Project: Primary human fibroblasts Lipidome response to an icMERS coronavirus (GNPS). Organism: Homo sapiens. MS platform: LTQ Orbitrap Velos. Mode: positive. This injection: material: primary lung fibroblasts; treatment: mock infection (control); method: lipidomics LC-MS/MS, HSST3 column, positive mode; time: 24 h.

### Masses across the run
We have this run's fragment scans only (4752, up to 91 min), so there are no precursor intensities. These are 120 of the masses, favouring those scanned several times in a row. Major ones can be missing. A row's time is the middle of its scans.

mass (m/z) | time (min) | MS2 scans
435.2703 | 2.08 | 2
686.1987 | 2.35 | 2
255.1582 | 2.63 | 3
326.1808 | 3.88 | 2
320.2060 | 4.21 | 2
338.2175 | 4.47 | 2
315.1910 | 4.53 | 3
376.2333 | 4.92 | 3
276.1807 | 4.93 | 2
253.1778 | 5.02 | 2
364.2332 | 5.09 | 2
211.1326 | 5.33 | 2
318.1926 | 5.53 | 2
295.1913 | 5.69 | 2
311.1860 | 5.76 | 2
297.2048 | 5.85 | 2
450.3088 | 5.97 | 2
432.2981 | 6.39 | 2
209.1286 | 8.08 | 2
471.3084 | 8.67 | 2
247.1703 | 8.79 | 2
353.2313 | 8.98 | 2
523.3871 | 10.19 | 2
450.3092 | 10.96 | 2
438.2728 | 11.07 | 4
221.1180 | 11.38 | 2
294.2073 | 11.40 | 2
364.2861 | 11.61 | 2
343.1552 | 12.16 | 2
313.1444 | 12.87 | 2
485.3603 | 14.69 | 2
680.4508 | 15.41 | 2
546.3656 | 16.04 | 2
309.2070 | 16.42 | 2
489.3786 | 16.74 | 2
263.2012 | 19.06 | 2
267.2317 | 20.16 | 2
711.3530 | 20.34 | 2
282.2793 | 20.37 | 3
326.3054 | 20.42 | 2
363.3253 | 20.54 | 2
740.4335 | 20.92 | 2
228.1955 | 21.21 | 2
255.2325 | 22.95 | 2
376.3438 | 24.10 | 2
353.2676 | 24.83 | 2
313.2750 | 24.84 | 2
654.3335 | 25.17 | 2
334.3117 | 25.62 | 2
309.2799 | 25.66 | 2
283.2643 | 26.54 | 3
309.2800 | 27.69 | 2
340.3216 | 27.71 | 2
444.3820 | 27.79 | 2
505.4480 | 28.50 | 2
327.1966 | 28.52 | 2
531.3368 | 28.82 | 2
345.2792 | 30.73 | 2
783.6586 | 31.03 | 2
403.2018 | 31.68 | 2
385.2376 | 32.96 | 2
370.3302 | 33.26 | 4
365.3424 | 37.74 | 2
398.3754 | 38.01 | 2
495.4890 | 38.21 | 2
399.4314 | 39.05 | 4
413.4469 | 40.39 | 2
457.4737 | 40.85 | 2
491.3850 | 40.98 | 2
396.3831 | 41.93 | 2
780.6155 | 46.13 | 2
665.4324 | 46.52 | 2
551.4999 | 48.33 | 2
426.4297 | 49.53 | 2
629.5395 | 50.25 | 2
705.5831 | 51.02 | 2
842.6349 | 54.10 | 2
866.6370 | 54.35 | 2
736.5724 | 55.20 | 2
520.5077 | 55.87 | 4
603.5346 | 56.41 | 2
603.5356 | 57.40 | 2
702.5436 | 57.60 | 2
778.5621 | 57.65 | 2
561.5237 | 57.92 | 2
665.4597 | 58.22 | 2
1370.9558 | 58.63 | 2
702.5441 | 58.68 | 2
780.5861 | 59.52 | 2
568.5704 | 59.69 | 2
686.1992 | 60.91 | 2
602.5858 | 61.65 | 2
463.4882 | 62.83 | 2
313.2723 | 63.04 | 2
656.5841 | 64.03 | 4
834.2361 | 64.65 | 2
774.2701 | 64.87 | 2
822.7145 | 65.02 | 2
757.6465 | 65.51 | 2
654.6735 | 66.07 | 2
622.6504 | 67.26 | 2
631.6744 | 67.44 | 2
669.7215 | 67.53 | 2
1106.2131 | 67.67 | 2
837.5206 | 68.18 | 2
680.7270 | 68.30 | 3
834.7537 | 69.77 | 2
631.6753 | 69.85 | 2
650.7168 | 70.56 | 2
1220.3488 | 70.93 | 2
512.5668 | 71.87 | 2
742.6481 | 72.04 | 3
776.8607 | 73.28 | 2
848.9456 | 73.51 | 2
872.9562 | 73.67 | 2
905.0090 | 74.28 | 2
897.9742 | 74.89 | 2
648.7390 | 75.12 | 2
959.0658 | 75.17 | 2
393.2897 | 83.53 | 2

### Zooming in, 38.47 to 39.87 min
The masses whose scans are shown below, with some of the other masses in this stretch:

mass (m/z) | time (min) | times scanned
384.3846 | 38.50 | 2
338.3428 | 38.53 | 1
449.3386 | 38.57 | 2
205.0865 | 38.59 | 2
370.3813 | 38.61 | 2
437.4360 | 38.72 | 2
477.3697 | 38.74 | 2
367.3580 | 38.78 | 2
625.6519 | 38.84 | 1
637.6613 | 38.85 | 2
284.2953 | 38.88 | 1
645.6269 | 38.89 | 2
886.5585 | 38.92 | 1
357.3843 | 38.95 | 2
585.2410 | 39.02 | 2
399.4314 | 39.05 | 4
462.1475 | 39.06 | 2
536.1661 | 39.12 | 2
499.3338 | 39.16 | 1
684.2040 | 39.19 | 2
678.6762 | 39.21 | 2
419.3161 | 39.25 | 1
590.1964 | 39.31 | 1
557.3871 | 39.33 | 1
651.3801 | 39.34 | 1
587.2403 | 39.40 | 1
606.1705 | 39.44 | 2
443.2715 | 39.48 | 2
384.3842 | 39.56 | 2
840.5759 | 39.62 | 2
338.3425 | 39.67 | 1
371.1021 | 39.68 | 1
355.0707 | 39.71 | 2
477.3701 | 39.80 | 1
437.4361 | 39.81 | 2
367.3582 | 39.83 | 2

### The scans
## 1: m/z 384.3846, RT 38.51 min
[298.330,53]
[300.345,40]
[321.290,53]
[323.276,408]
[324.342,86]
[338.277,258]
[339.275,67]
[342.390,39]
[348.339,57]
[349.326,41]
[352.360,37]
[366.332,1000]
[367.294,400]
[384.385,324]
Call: Ion formula probably C24H50NO2+. Some main peaks are unassigned, so the spectrum may be mixed.

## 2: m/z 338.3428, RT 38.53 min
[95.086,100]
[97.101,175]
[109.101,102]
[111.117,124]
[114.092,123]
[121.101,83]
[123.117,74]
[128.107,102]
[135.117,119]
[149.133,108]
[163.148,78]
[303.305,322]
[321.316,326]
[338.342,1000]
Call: Ion C22H44NO+, likely [M+H]+ of C22H43NO; structure open.
Fragment ions:
- 338.342 precursor
- 321.316 C22H41O+ (loss of NH3)
- 303.305 C22H39+ (loss of H2O + NH3)
- 163.148 C12H19+
- 149.133 C11H17+
- 135.117 C10H15+
- 128.107 C7H14NO+
- 123.117 C9H15+
- 121.101 C9H13+
- 114.092 C6H12NO+
- 111.117 C8H15+
- 109.101 C8H13+
- 97.101 C7H13+
- 95.086 C7H11+

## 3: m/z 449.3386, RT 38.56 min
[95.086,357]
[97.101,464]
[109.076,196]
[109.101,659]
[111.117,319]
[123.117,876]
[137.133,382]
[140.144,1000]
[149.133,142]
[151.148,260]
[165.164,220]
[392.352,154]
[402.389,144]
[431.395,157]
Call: Candidate ion formulas, none certain: C26H45N2O4+ 0.44. Small ions: 165.164 C12H21+, 151.148 C11H19+, 149.133 C11H17+, 140.144 C9H18N+, 137.133 C10H17+, 123.117 C9H15+, 111.117 C8H15+, 109.101 C8H13+, 97.101 C7H13+, 95.086 C7H11+.

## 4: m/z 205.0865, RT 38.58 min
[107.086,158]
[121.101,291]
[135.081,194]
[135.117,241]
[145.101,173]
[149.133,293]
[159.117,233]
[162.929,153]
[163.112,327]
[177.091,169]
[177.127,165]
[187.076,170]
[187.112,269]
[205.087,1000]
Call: Ion formula probably C12H13O3+.

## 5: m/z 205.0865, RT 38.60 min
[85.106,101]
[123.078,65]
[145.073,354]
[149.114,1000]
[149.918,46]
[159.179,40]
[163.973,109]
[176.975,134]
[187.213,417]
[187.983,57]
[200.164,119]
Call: The ion is C12H13O3+. A better scan would help confirm this. Some main peaks are unassigned, so the spectrum may be mixed.

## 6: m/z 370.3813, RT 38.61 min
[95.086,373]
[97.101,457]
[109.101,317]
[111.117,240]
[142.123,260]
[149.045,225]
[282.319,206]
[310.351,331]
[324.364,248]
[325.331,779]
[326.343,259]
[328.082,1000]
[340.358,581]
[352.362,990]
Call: Ion formula probably C22H48N3O+. A better scan would help confirm this.

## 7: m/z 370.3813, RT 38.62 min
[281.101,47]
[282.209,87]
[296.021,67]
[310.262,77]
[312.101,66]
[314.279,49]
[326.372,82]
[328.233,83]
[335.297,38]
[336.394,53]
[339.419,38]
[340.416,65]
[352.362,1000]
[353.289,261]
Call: Ion formula probably C22H48N3O+. A better scan would help confirm this. Some main peaks are unassigned, so the spectrum may be mixed.

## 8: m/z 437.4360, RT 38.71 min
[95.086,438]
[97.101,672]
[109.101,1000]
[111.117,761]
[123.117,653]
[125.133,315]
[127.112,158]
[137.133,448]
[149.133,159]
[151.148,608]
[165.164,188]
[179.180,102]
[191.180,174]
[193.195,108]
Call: Ion C29H57O2+, likely [M+H]+ of C29H56O2; structure open.
Fragment ions:
- 193.195 C14H25+
- 191.180 C14H23+
- 179.180 C13H23+
- 165.164 C12H21+
- 151.148 C11H19+
- 149.133 C11H17+
- 137.133 C10H17+
- 127.112 C8H15O+
- 125.133 C9H17+
- 123.117 C9H15+
- 111.117 C8H15+
- 109.101 C8H13+
- 97.101 C7H13+
- 95.086 C7H11+

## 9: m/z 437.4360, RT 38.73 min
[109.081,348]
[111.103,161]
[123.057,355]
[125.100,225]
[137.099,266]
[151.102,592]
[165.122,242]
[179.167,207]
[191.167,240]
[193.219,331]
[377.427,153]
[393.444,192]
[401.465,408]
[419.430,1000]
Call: Ion formula probably C29H57O2+. Some main peaks are unassigned, so the spectrum may be mixed.

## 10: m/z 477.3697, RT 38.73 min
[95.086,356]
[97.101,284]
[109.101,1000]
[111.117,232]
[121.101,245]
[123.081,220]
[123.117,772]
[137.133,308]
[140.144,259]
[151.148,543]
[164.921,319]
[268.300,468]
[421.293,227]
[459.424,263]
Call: Candidate ion formulas, none certain: C28H49N2O4+ 0.19. Small ions: 140.144 C9H18N+, 137.133 C10H17+, 123.117 C9H15+, 121.101 C9H13+, 111.117 C8H15+, 109.101 C8H13+, 97.101 C7H13+, 95.086 C7H11+.

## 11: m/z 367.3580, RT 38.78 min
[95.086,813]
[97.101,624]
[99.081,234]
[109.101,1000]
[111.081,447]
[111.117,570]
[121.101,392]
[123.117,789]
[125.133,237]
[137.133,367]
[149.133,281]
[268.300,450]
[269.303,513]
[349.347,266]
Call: Ion C24H47O2+, likely [M+H]+ of C24H46O2; structure open.
Fragment ions:
- 349.347 C24H45O+ (loss of H2O)
- 149.133 C11H17+
- 137.133 C10H17+
- 125.133 C9H17+
- 123.117 C9H15+
- 121.101 C9H13+
- 111.117 C8H15+
- 111.081 C7H11O+
- 109.101 C8H13+
- 99.081 C6H11O+
- 97.101 C7H13+
- 95.086 C7H11+

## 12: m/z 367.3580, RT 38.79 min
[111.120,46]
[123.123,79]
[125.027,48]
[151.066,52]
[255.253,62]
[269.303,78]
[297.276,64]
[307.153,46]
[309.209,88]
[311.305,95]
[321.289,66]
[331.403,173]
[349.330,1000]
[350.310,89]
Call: The ion is C24H47O2+. A better scan would help confirm this. Some main peaks are unassigned, so the spectrum may be mixed.

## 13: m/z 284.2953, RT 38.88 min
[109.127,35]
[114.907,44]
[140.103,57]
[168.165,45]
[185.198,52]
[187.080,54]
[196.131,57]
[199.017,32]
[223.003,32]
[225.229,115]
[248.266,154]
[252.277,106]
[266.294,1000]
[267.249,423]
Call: Ion formula probably C18H38NO+.

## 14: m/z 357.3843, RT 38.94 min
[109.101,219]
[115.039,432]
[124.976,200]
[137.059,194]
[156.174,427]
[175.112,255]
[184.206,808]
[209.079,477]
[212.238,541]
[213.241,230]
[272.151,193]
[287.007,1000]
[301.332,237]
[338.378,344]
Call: Small ions: 156.174 C10H22N+, 115.039 C5H7O3+, 109.101 C8H13+.

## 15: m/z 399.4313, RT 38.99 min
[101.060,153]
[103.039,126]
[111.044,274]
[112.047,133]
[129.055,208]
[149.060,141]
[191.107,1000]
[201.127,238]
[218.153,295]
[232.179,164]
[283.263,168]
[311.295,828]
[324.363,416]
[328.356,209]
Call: Small ions: 103.039 C4H7O3+.

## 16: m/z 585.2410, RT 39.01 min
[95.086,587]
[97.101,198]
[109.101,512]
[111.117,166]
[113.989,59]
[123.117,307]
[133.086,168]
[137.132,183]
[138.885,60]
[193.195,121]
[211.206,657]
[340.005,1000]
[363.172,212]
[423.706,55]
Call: Candidate ion formulas, none certain: C28H38N2NaO10+ 0.09. Small ions: 123.117 C9H15+, 111.117 C8H15+, 109.101 C8H13+, 97.101 C7H13+, 95.086 C7H11+.

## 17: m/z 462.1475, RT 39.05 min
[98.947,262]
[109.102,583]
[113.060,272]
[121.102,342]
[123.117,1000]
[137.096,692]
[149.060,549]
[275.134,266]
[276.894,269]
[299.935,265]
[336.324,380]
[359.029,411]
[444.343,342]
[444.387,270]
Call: Tentatively Cc1cc(Cl)ccc1S(=O)(=O)NCC1C2CCC(CC2)C1C=CCCCC(=O)O (C22H30ClNO4S, [M+Na]+).
Fragment ions:
- 149.060 C9H9O2+
- 137.096 C9H13O+
- 123.117 C9H15+
- 121.102 C9H13+
- 113.060 C6H9O2+
- 109.102 C8H13+
- 98.947 ClO4+
Candidates for C22H30ClNO4S [M+Na]+, with the chance of each:
- Cc1cc(Cl)ccc1S(=O)(=O)NCC1C2CCC(CC2)C1C=CCCCC(=O)O 66%
- other 34%

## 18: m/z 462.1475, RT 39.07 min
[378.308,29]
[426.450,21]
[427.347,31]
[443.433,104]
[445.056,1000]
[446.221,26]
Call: Ion formula probably C22H30ClNNaO4S+. A better scan would help confirm this. Some main peaks are unassigned, so the spectrum may be mixed.

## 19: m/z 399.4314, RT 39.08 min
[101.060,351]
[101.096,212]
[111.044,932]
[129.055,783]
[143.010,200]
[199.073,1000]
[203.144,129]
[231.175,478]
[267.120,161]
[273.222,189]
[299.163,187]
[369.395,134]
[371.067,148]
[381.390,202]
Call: Unknown.

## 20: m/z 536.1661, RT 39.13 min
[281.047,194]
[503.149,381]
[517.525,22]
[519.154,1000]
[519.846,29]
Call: Reads as siloxane background ion. A better scan would help confirm this.

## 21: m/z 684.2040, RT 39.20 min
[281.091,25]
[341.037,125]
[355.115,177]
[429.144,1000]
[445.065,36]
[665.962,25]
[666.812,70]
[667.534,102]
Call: Reads as siloxane background ion. A better scan would help confirm this.

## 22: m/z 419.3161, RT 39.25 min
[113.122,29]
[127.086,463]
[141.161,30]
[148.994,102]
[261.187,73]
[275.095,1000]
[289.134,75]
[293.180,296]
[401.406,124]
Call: The ion is C26H43O4+. A better scan would help confirm this. Some main peaks are unassigned, so the spectrum may be mixed.

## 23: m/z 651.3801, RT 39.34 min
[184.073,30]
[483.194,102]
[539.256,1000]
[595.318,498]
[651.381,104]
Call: Candidate ion formulas, none certain: C39H56O6P+ 0.14. Precursor loses C4H8 to 595.318.

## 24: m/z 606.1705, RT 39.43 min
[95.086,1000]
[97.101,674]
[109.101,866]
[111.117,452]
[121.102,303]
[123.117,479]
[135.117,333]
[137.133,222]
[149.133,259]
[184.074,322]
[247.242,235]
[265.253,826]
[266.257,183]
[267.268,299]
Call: Small ions: 149.133 C11H17+, 137.133 C10H17+, 123.117 C9H15+, 121.102 C9H13+, 111.117 C8H15+, 109.101 C8H13+, 97.101 C7H13+, 95.086 C7H11+.

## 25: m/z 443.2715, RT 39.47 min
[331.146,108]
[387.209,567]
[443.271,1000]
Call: Ion formula probably C27H40O3P+. Likely class: Benzene and substituted derivatives.
Fragment ions:
- 443.271 precursor
- 387.209 C23H32O3P+ (loss of C4H8)
- 331.146 C19H24O3P+

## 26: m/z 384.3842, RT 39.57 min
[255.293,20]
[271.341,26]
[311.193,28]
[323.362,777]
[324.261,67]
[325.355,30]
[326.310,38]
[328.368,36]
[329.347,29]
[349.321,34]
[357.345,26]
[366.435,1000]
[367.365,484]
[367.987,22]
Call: The ion is C24H50NO2+. A better scan would help confirm this. Some main peaks are unassigned, so the spectrum may be mixed.

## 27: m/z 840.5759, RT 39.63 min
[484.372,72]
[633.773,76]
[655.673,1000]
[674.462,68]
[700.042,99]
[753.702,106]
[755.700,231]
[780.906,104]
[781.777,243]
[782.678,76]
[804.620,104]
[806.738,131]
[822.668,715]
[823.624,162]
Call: Ion formula probably C46H83NO10P+. Some main peaks are unassigned, so the spectrum may be mixed.

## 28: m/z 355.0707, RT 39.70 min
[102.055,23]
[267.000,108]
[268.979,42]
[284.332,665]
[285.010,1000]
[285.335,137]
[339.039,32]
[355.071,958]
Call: Reads as siloxane background ion.

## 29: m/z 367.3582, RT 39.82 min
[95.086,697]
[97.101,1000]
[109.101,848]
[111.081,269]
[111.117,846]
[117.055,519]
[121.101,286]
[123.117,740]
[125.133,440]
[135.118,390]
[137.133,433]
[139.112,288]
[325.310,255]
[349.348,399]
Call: Ion C24H47O2+, likely [M+H]+ of C24H46O2; structure open.
Fragment ions:
- 349.348 C24H45O+ (loss of H2O)
- 325.310 C21H41O2+ (loss of C3H6)
- 139.112 C9H15O+
- 137.133 C10H17+
- 135.118 C10H15+
- 125.133 C9H17+
- 123.117 C9H15+
- 121.101 C9H13+
- 111.117 C8H15+
- 111.081 C7H11O+
- 109.101 C8H13+
- 97.101 C7H13+
- 95.086 C7H11+

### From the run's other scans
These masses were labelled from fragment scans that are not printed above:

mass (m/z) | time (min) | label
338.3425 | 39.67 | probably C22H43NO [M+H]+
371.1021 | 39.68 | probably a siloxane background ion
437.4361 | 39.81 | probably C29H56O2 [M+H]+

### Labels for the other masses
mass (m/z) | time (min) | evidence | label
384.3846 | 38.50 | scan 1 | tentatively C24H50NO2+ (the spectrum may be mixed)
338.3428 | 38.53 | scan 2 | probably C22H43NO [M+H]+
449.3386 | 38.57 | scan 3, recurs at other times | unknown (perhaps background, or a peak's tail)
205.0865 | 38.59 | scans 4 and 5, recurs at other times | tentatively C12H13O3+ (perhaps background, or a peak's tail)
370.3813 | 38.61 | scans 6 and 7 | tentatively C22H48N3O+
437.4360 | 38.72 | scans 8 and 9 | probably C29H56O2 [M+H]+
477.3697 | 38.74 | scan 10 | unknown
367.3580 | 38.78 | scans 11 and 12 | probably C24H46O2 [M+H]+
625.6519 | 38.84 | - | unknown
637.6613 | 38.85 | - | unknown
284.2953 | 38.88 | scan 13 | tentatively C18H38NO+
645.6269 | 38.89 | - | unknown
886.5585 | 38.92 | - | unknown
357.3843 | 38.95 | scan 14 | unknown
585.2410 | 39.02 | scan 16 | unknown
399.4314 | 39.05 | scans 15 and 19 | unknown
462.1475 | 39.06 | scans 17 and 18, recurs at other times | tentatively Cc1cc(Cl)ccc1S(=O)(=O)NCC1C2CCC(CC2)C1C=CCCCC(=O)O, C22H30ClNO4S [M+Na]+ (perhaps background, or a peak's tail)
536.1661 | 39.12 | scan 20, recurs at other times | probably a siloxane background ion (perhaps background, or a peak's tail)
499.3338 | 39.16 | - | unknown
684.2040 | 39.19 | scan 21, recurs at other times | probably a siloxane background ion (perhaps background, or a peak's tail)
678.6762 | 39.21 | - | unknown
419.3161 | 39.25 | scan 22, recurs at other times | probably C26H43O4+ (the spectrum may be mixed) (perhaps background, or a peak's tail)
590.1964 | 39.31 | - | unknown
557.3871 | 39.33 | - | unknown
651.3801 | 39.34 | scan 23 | unknown
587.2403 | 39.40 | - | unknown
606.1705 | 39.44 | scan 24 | unknown
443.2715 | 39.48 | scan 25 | tentatively C27H40O3P+
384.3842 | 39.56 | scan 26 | probably C24H50NO2+ (the spectrum may be mixed)
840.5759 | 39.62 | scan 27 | tentatively C46H83NO10P+ (the spectrum may be mixed)
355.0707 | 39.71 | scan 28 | probably a siloxane background ion
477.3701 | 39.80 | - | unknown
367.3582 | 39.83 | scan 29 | probably C24H46O2 [M+H]+